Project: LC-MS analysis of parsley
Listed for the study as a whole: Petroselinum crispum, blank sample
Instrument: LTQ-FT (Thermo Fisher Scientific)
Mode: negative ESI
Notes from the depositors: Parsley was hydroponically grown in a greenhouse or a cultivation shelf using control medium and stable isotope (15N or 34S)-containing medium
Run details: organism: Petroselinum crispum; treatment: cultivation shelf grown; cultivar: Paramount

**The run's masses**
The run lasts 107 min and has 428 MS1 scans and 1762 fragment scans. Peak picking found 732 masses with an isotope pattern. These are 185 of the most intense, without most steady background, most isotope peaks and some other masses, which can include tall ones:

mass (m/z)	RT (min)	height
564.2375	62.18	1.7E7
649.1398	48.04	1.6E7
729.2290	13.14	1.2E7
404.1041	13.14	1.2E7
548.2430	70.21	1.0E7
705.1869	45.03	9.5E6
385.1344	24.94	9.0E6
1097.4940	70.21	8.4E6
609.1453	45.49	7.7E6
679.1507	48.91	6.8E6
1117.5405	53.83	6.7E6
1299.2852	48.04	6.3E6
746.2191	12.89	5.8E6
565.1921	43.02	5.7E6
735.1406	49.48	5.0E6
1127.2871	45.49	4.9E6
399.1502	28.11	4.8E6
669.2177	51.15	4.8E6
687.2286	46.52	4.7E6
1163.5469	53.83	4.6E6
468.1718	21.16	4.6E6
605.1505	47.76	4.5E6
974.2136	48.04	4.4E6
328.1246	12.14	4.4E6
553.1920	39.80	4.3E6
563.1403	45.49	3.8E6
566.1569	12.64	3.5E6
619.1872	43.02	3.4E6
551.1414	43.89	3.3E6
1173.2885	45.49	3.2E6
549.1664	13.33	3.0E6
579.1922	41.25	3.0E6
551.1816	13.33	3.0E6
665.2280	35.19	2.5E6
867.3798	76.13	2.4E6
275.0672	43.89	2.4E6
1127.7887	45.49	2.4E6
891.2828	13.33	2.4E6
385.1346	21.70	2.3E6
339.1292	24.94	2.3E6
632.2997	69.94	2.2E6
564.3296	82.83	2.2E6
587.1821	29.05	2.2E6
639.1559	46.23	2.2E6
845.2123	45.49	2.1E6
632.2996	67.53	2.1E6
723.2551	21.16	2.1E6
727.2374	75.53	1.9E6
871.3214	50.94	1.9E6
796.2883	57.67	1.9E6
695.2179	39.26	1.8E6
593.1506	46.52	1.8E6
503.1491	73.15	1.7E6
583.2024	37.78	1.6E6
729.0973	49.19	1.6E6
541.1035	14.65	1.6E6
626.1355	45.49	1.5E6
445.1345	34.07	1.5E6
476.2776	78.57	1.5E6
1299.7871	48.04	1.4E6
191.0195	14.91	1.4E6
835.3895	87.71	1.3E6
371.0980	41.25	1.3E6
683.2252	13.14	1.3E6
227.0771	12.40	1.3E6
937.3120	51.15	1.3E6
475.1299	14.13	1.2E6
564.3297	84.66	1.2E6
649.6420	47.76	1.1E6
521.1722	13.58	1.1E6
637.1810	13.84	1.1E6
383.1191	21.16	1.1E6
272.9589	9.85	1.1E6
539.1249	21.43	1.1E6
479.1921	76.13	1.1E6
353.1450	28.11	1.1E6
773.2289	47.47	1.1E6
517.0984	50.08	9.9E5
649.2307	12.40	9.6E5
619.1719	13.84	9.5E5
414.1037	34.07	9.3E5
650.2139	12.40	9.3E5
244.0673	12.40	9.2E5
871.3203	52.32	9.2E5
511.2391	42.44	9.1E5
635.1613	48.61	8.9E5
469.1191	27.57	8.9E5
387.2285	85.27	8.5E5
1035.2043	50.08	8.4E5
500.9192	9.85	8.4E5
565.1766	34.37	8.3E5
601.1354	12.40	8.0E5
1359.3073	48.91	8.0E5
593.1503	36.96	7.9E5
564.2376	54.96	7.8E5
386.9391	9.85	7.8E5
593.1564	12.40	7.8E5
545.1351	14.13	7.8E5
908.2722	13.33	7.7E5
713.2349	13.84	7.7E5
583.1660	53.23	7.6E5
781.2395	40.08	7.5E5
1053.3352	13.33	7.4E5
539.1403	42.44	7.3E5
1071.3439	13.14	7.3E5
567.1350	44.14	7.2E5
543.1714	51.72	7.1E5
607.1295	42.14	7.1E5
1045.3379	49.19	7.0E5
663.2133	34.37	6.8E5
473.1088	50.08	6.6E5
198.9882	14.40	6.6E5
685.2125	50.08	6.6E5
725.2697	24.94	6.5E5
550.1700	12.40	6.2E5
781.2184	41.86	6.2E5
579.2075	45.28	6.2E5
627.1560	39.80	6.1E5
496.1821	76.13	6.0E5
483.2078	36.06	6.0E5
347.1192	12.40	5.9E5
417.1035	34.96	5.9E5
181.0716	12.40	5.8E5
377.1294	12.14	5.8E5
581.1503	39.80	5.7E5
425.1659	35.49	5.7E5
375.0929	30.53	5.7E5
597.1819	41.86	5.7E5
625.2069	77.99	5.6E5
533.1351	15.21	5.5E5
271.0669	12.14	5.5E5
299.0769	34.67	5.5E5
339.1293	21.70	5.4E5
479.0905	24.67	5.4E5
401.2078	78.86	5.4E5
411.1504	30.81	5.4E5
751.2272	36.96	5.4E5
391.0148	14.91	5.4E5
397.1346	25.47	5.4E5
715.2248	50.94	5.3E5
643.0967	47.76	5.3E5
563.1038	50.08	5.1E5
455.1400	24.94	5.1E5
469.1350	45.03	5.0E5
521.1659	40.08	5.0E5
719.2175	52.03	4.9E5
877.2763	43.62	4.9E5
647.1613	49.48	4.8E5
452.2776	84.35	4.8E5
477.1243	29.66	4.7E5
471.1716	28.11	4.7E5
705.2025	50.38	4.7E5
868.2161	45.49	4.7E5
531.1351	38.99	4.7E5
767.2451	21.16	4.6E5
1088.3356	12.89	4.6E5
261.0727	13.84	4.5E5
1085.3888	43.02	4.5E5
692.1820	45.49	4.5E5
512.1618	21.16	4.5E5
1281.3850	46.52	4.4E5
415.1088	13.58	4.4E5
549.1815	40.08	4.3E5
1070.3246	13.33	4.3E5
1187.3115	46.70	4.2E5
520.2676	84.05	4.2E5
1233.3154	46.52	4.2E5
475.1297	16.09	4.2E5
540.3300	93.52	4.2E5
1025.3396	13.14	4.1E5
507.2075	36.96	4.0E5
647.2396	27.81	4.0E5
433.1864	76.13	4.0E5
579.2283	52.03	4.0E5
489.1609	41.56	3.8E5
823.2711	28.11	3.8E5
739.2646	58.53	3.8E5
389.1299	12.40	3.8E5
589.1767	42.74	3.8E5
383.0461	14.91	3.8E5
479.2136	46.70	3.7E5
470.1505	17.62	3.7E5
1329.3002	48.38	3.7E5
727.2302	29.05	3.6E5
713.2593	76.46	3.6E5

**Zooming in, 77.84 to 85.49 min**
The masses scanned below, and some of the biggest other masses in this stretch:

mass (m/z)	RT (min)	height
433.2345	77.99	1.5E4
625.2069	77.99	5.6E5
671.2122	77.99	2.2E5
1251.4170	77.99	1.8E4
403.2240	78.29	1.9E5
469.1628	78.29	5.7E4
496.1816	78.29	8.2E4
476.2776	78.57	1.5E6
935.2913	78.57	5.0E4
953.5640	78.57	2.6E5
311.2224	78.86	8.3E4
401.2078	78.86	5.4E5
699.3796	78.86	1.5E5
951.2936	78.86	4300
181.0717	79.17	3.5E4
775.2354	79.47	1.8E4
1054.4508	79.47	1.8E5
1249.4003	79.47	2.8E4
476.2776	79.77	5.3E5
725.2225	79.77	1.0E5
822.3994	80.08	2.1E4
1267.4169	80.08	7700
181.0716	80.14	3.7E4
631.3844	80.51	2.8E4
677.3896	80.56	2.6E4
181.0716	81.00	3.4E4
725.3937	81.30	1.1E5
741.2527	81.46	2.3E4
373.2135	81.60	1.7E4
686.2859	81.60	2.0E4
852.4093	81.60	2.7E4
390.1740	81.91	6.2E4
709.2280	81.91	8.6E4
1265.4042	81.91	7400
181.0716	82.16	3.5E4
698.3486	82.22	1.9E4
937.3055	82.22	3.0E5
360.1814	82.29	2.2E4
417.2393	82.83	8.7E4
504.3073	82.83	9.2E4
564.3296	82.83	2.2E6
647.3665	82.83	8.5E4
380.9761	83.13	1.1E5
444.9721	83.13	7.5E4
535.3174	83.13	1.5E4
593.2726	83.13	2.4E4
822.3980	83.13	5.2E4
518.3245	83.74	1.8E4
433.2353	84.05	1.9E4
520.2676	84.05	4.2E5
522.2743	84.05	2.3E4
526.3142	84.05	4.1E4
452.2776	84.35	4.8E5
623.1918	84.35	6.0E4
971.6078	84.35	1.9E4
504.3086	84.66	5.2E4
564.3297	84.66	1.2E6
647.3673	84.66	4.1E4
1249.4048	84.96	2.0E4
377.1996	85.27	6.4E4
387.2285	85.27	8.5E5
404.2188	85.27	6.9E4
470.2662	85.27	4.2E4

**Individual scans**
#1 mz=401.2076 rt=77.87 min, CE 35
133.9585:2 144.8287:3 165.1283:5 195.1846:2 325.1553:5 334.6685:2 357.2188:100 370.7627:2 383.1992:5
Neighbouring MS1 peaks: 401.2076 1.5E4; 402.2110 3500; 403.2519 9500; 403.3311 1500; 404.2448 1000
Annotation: C22H29N2O5-; most likely C22H30N2O5 as [M-H]-. No structure assigned.
Peak assignments: m/z 165.1283 C11H17O-; m/z 325.1553 C19H21N2O3-; m/z 357.2188 C21H29N2O3-; m/z 383.1992 C22H27N2O4-

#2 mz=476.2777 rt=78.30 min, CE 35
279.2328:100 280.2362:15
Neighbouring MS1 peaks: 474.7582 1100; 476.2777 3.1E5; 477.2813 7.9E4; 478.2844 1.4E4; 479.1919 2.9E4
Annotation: C23H43NO7P-; most likely C23H44NO7P as [M-H]-. No structure assigned. Class: Glycerophospholipids.
Peak assignments: m/z 279.2328 C18H31O2-

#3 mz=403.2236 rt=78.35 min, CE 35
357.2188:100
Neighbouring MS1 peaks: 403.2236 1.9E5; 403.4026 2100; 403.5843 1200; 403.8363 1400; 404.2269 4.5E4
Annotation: The ion is C22H31N2O5-.
Peak assignments: m/z 357.2188 C21H29N2O3-

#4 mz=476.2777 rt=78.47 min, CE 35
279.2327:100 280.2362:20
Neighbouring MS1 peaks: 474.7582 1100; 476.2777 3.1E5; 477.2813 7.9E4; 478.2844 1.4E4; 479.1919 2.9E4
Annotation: C23H43NO7P-; most likely C23H44NO7P as [M-H]-. No structure assigned. Class: Glycerophospholipids.
Peak assignments: m/z 279.2327 C18H31O2-

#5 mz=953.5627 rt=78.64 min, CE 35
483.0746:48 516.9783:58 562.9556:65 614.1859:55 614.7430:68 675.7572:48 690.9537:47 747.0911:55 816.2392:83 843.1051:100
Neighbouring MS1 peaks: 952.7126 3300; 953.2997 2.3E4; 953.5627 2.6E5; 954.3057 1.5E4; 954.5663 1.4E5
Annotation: Tentative composition C46H87N2O14P2-. Another ion of the same compound would help confirm this. Much of the strong signal is not assigned to this ion.

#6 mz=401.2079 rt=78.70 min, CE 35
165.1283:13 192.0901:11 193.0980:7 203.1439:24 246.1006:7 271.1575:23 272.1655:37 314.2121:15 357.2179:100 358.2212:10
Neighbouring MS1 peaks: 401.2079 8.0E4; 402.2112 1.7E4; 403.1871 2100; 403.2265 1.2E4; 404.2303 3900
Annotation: C22H29N2O5-; most likely C22H30N2O5 as [M-H]-. No structure assigned.
Peak assignments: m/z 165.1283 C11H17O-; m/z 192.0901 C10H12N2O2-•; m/z 193.0980 C10H13N2O2-; m/z 203.1439 C14H19O-; m/z 271.1575 C17H21NO2-•; m/z 272.1655 C17H22NO2-; m/z 314.2121 C20H28NO2-; m/z 357.2179 C21H29N2O3-

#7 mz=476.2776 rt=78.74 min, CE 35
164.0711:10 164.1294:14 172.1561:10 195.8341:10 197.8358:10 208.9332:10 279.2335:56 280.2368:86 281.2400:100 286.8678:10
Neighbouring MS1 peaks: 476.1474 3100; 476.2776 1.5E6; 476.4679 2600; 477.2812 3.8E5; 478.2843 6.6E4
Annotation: Probably LPE 18:2, C23H44NO7P, as [M-H]-.
Peak assignments: m/z 164.0711 C9H10NO2-; m/z 164.1294 C7H18NO3-; m/z 279.2335 C18H31O2-

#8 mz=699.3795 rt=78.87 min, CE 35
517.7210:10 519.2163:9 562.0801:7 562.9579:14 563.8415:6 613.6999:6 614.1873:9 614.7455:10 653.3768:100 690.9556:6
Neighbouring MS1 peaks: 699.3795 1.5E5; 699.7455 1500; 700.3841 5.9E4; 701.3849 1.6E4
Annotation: Tentative composition C32H59O16-. Another ion of the same compound would help confirm this.
Peak assignments: m/z 653.3768 C31H57O14-

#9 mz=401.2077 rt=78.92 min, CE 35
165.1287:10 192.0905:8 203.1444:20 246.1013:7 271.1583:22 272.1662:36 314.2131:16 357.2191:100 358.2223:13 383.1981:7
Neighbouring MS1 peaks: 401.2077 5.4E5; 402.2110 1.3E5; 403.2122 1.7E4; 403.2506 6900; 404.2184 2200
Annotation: C22H29N2O5-; most likely C22H30N2O5 as [M-H]-. No structure assigned.
Peak assignments: m/z 165.1287 C11H17O-; m/z 203.1444 C14H19O-; m/z 271.1583 C17H21NO2-•; m/z 272.1662 C17H22NO2-; m/z 314.2131 C20H28NO2-; m/z 357.2191 C21H29N2O3-; m/z 383.1981 C22H27N2O4-

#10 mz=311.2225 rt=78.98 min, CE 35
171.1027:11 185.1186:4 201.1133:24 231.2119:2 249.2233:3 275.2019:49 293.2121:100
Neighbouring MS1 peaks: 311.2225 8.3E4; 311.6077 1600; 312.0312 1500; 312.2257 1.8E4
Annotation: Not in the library, but it fragments like FA 18:2;O offset by +15.9949 = +O. Likely C18H32O4, observed as [M-H]-. Treat the relationship as a lead only.
Peak assignments: m/z 171.1027 C9H15O3-; m/z 185.1186 C10H17O3-; m/z 201.1133 C10H17O4-; m/z 249.2233 C17H29O-; m/z 275.2019 C18H27O2-; m/z 293.2121 C18H29O3-

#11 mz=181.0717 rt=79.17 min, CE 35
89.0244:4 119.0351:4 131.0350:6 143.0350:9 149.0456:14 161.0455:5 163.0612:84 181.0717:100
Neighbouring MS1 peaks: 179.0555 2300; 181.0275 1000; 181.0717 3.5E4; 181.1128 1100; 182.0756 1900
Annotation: [M-H]- of C6H14O6; probably Mannitol, OCC(O)C(O)C(O)C(O)CO or a near isomer. Class: Organooxygen compounds.
Peak assignments: m/z 89.0244 C3H5O3-; m/z 119.0351 C4H7O4-; m/z 131.0350 C5H7O4-; m/z 149.0456 C5H9O5-; m/z 163.0612 C6H11O5-; m/z 181.0717 C6H13O6- (precursor)

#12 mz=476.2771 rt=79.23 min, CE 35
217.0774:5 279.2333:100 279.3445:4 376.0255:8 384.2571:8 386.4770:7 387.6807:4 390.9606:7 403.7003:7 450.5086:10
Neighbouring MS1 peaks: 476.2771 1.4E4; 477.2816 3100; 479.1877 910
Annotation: Tentatively the lipid LPE 18:2 (C23H44NO7P, [M-H]-).
Peak assignments: m/z 279.2333 C18H31O2-

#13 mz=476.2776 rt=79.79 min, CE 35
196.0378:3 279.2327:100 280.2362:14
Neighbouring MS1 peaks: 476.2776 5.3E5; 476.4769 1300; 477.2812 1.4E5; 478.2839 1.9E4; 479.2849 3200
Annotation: C23H43NO7P-; most likely C23H44NO7P as [M-H]-. No structure assigned. Class: Glycerophospholipids.
Peak assignments: m/z 279.2327 C18H31O2-

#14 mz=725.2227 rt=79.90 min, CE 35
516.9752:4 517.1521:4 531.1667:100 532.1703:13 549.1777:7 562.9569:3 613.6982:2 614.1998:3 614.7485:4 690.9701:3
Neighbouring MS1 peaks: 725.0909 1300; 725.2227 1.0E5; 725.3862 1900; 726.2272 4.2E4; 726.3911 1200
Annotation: Formula candidates: C40H37O13- 0.69. If right, neutral C40H38O13, [M-H]-. Under C40H37O13-: fragment formulas: 549.1777 C30H29O10-, 531.1667 C30H27O9-.

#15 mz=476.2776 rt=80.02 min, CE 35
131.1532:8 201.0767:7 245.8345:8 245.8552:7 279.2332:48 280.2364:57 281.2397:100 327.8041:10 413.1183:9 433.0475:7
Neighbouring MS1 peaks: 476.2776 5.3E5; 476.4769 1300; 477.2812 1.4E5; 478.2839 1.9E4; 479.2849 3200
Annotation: Probably LPE 18:2, C23H44NO7P, as [M-H]-.
Peak assignments: m/z 279.2332 C18H31O2-

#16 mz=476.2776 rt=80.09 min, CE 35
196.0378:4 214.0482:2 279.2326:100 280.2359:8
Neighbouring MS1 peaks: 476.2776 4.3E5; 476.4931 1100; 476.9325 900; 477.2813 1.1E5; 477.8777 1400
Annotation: C23H43NO7P-; most likely C23H44NO7P as [M-H]-. No structure assigned.
Peak assignments: m/z 196.0378 C5H11NO5P-; m/z 279.2326 C18H31O2-

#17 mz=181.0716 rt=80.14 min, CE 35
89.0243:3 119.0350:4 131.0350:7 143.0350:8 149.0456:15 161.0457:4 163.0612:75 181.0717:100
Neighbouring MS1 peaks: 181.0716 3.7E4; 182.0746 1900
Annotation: [M-H]- of C6H14O6; probably Mannitol, OCC(O)C(O)C(O)C(O)CO or a near isomer. Class: Organooxygen compounds.
Peak assignments: m/z 89.0243 C3H5O3-; m/z 119.0350 C4H7O4-; m/z 131.0350 C5H7O4-; m/z 149.0456 C5H9O5-; m/z 163.0612 C6H11O5-; m/z 181.0717 C6H13O6- (precursor)

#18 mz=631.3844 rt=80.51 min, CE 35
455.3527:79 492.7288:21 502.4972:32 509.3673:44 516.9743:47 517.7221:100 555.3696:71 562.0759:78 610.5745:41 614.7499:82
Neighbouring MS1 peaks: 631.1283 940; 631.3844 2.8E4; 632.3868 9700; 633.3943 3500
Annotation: Tentative composition C36H55O9-. Much of the strong signal is not assigned to this ion.

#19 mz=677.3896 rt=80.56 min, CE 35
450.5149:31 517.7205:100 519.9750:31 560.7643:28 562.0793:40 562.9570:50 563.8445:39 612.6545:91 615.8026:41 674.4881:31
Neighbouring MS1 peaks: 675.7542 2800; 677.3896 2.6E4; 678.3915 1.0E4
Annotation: Tentative composition C37H57O11-. Much of the strong signal is not assigned to this ion.

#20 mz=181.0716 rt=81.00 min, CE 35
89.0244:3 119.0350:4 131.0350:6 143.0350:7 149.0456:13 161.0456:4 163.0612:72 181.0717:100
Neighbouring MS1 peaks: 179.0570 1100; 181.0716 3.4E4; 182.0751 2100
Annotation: [M-H]- of C6H14O6; probably Mannitol, OCC(O)C(O)C(O)C(O)CO or a near isomer. Class: Organooxygen compounds.
Peak assignments: m/z 89.0244 C3H5O3-; m/z 119.0350 C4H7O4-; m/z 131.0350 C5H7O4-; m/z 149.0456 C5H9O5-; m/z 163.0612 C6H11O5-; m/z 181.0717 C6H13O6- (precursor)

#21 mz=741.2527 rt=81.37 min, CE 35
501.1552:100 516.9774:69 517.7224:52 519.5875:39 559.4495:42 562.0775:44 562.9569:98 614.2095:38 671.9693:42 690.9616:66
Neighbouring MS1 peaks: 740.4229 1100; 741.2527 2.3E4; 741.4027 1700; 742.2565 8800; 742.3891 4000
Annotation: Tentative composition C38H41N6O6S2-. A better scan would help confirm this. Much of the strong signal is not assigned to this ion.

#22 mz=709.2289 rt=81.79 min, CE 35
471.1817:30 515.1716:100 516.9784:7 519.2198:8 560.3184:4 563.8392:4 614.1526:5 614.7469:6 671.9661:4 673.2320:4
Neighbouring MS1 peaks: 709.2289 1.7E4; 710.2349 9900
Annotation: Tentative composition C40H37O12-.
Peak assignments: m/z 471.1817 C29H27O6-; m/z 515.1716 C30H27O8-; m/z 519.2198 C34H31O5-

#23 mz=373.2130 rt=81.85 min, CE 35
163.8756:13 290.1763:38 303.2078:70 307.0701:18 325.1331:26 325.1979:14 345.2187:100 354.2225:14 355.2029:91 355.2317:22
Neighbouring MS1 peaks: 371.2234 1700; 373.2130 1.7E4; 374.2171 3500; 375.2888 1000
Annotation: Tentative composition C21H29N2O4-.
Peak assignments: m/z 290.1763 C17H24NO3-; m/z 303.2078 C18H27N2O2-; m/z 345.2187 C20H29N2O3-; m/z 355.2029 C21H27N2O3-

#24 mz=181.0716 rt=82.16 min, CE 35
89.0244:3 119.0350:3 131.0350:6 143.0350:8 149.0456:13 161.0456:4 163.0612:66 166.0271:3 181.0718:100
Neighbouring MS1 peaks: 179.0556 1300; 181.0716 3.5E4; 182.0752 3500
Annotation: [M-H]- of C6H14O6; probably Mannitol, OCC(O)C(O)C(O)C(O)CO or a near isomer. Class: Organooxygen compounds.
Peak assignments: m/z 89.0244 C3H5O3-; m/z 119.0350 C4H7O4-; m/z 131.0350 C5H7O4-; m/z 149.0456 C5H9O5-; m/z 163.0612 C6H11O5-; m/z 181.0718 C6H13O6- (precursor)

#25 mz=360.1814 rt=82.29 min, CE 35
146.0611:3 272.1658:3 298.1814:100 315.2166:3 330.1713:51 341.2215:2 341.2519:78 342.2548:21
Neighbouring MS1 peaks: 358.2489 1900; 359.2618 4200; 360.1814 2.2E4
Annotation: Tentative composition C20H26NO5-.
Peak assignments: m/z 298.1814 C19H24NO2-; m/z 330.1713 C19H24NO4-

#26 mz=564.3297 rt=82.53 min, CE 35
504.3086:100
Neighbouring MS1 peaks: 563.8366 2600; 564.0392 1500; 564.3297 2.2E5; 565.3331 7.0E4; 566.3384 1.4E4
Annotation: C27H51NO9P-; most likely C26H50NO7P as [M+HCOO]-. No structure assigned. Class: Glycerophospholipids.
Peak assignments: m/z 504.3086 C25H47NO7P-

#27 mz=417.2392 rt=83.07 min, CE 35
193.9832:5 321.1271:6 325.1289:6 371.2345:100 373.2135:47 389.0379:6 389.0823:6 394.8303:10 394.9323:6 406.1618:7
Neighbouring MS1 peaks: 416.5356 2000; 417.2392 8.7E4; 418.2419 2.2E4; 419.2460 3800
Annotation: Tentative composition C23H33N2O5-.
Peak assignments: m/z 371.2345 C22H31N2O3-; m/z 373.2135 C21H29N2O4-

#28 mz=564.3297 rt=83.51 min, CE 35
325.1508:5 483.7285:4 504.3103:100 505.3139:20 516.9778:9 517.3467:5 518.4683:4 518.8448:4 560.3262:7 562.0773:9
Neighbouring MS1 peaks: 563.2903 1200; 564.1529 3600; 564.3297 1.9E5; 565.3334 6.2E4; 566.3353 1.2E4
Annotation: Tentative composition C27H51NO9P-.
Peak assignments: m/z 504.3103 C25H47NO7P-

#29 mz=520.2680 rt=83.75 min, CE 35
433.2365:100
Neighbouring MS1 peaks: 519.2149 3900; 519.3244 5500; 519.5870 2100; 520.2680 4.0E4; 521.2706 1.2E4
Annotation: Tentatively the lipid LPS 18:2 (C24H44NO9P, [M-H]-). A better scan would help confirm this.
Peak assignments: m/z 433.2365 C21H38O7P-

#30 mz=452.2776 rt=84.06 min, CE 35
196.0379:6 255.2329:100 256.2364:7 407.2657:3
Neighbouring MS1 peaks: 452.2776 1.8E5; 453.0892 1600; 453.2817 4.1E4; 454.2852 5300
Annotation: Lipid: LPE 16:0 (C21H44NO7P, [M-H]-).
Peak assignments: m/z 196.0379 C5H11NO5P-; m/z 255.2329 C16H31O2-

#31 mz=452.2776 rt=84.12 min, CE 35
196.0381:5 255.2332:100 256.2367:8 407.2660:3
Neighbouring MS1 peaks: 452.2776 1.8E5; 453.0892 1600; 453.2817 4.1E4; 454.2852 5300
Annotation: LPE 16:0, C21H44NO7P, [M-H]-; lysophosphatidylethanolamine by its class-specific fragments. The spectrum gives chain length, not branching or attachment site.
Peak assignments: m/z 196.0381 C5H11NO5P-; m/z 255.2332 C16H31O2-

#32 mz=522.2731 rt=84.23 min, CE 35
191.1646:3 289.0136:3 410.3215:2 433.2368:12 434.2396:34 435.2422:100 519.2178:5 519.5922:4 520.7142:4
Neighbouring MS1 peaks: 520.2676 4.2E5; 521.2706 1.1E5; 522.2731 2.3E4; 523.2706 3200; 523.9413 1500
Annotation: Formula candidates: C24H46NO7P2- 0.12.

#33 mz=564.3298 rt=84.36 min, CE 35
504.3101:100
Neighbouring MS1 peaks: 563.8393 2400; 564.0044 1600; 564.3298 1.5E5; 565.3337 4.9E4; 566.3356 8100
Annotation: Tentative composition C27H51NO9P-.
Peak assignments: m/z 504.3101 C25H47NO7P-

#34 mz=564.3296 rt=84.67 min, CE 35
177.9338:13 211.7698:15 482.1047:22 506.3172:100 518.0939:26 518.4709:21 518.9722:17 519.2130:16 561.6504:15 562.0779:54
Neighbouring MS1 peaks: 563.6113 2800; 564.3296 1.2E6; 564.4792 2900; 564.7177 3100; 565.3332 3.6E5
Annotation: The ion is C27H51NO9P-. A better scan would help confirm this. Much of the strong signal is not assigned to this ion.

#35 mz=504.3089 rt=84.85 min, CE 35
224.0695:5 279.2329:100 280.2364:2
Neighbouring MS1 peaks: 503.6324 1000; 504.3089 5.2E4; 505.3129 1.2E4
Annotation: This mass peaks at the same time as that of scan 33, whose fragments include this mass, so it may be a piece formed before the scan. Without that clue: C25H47NO7P-; most likely C25H48NO7P as [M-H]-. No structure assigned. Class: Glycerophospholipids.
Possible structures for C25H48NO7P [M-H]- (probability): CCCCCC=CCC=CCCCCCCCC(=O)OCC(O)COP(=O)(O)OCCN(C)C (in silico) 0.13; CCCCCC=CCC=CCCCCCCCC(=O)OC(CO)COP(=O)(O)OCCN(C)C 0.13; not listed 0.74
Peak assignments: m/z 224.0695 C7H15NO5P-; m/z 279.2329 C18H31O2-

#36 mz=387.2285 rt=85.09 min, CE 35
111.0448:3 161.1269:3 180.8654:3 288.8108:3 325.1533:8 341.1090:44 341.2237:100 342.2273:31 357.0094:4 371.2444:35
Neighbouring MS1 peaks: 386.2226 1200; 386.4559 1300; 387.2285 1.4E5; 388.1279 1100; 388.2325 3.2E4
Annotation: Tentative composition C22H31N2O4-. Much of the strong signal is not assigned to this ion.

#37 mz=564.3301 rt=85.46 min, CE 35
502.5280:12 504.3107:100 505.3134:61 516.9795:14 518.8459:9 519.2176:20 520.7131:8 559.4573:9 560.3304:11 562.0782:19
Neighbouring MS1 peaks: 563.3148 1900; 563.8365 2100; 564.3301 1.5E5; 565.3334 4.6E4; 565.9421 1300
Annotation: Tentative composition C27H51NO9P-.

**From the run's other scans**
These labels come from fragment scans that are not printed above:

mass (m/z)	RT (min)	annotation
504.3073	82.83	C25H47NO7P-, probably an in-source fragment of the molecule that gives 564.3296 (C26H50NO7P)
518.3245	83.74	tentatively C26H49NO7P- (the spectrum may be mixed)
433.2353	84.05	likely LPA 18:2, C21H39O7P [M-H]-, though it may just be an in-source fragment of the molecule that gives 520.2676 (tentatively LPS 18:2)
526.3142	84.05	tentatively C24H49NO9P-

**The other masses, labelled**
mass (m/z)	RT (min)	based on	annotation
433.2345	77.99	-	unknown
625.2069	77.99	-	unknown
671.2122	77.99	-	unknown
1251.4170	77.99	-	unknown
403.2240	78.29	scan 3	C22H31N2O5-
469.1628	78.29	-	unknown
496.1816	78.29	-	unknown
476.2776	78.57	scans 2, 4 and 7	likely LPE 18:2, C23H44NO7P [M-H]-
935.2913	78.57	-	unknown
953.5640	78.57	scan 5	tentatively C46H87N2O14P2- (the spectrum may be mixed)
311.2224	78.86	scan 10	probably C18H32O4 [M-H]-
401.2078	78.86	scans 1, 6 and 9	probably C22H30N2O5 [M-H]-
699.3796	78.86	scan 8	tentatively C32H59O16-
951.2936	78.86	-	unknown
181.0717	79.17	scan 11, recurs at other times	likely Mannitol or an isomer, C6H14O6 [M-H]- (perhaps background, or a peak's tail)
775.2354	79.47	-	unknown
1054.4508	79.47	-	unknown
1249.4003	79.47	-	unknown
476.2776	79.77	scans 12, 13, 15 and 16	likely LPE 18:2, C23H44NO7P [M-H]-
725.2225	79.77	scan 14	unknown
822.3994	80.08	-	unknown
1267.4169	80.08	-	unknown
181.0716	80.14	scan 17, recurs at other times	likely Mannitol or an isomer, C6H14O6 [M-H]- (perhaps background, or a peak's tail)
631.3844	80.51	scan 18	tentatively C36H55O9- (the spectrum may be mixed)
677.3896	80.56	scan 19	tentatively C37H57O11- (the spectrum may be mixed)
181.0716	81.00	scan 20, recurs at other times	likely Mannitol or an isomer, C6H14O6 [M-H]- (perhaps background, or a peak's tail)
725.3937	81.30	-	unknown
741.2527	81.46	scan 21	tentatively C38H41N6O6S2- (the spectrum may be mixed)
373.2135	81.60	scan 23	tentatively C21H29N2O4-
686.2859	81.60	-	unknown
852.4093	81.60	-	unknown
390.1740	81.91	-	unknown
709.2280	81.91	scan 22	tentatively C40H37O12-
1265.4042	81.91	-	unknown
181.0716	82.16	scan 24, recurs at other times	likely Mannitol or an isomer, C6H14O6 [M-H]- (perhaps background, or a peak's tail)
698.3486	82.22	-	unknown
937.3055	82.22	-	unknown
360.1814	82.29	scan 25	tentatively C20H26NO5-
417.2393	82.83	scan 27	tentatively C23H33N2O5-
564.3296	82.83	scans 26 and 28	probably C26H50NO7P [M+HCOO]-
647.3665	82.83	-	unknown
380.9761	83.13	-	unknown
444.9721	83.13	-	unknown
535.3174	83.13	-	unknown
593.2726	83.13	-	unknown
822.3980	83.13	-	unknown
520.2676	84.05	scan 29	tentatively LPS 18:2, C24H44NO9P [M-H]-
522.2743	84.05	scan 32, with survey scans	probably an isotope peak of 520.2676
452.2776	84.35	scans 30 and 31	LPE 16:0, C21H44NO7P [M-H]-
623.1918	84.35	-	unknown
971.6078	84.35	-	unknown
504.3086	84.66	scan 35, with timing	C25H47NO7P-, probably an in-source fragment of the molecule that gives 564.3297 (tentatively C27H51NO9P-)
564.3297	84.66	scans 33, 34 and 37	tentatively C27H51NO9P-
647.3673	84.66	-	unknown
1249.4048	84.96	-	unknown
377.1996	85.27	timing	probably [M+Cl]- of the molecule that gives 387.2285 (tentatively C21H30N2O2)
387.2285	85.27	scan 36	tentatively C22H31N2O4- (the spectrum may be mixed), which with 377.1996 and 404.2188 fits [M+HCOO]- of C21H30N2O2
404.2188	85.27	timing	probably [M+NO3]- of the molecule that gives 387.2285 (tentatively C21H30N2O2)
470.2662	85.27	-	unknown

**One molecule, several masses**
- At 82.83 min, 2 masses probably come from one molecule, C26H50NO7P: 564.3296 [M+HCOO]- and 504.3073 fragment.
- At 85.27 min, 3 masses probably come from one molecule, C21H30N2O2: 387.2285 [M+HCOO]-, 377.1996 [M+Cl]- and 404.2188 [M+NO3]-.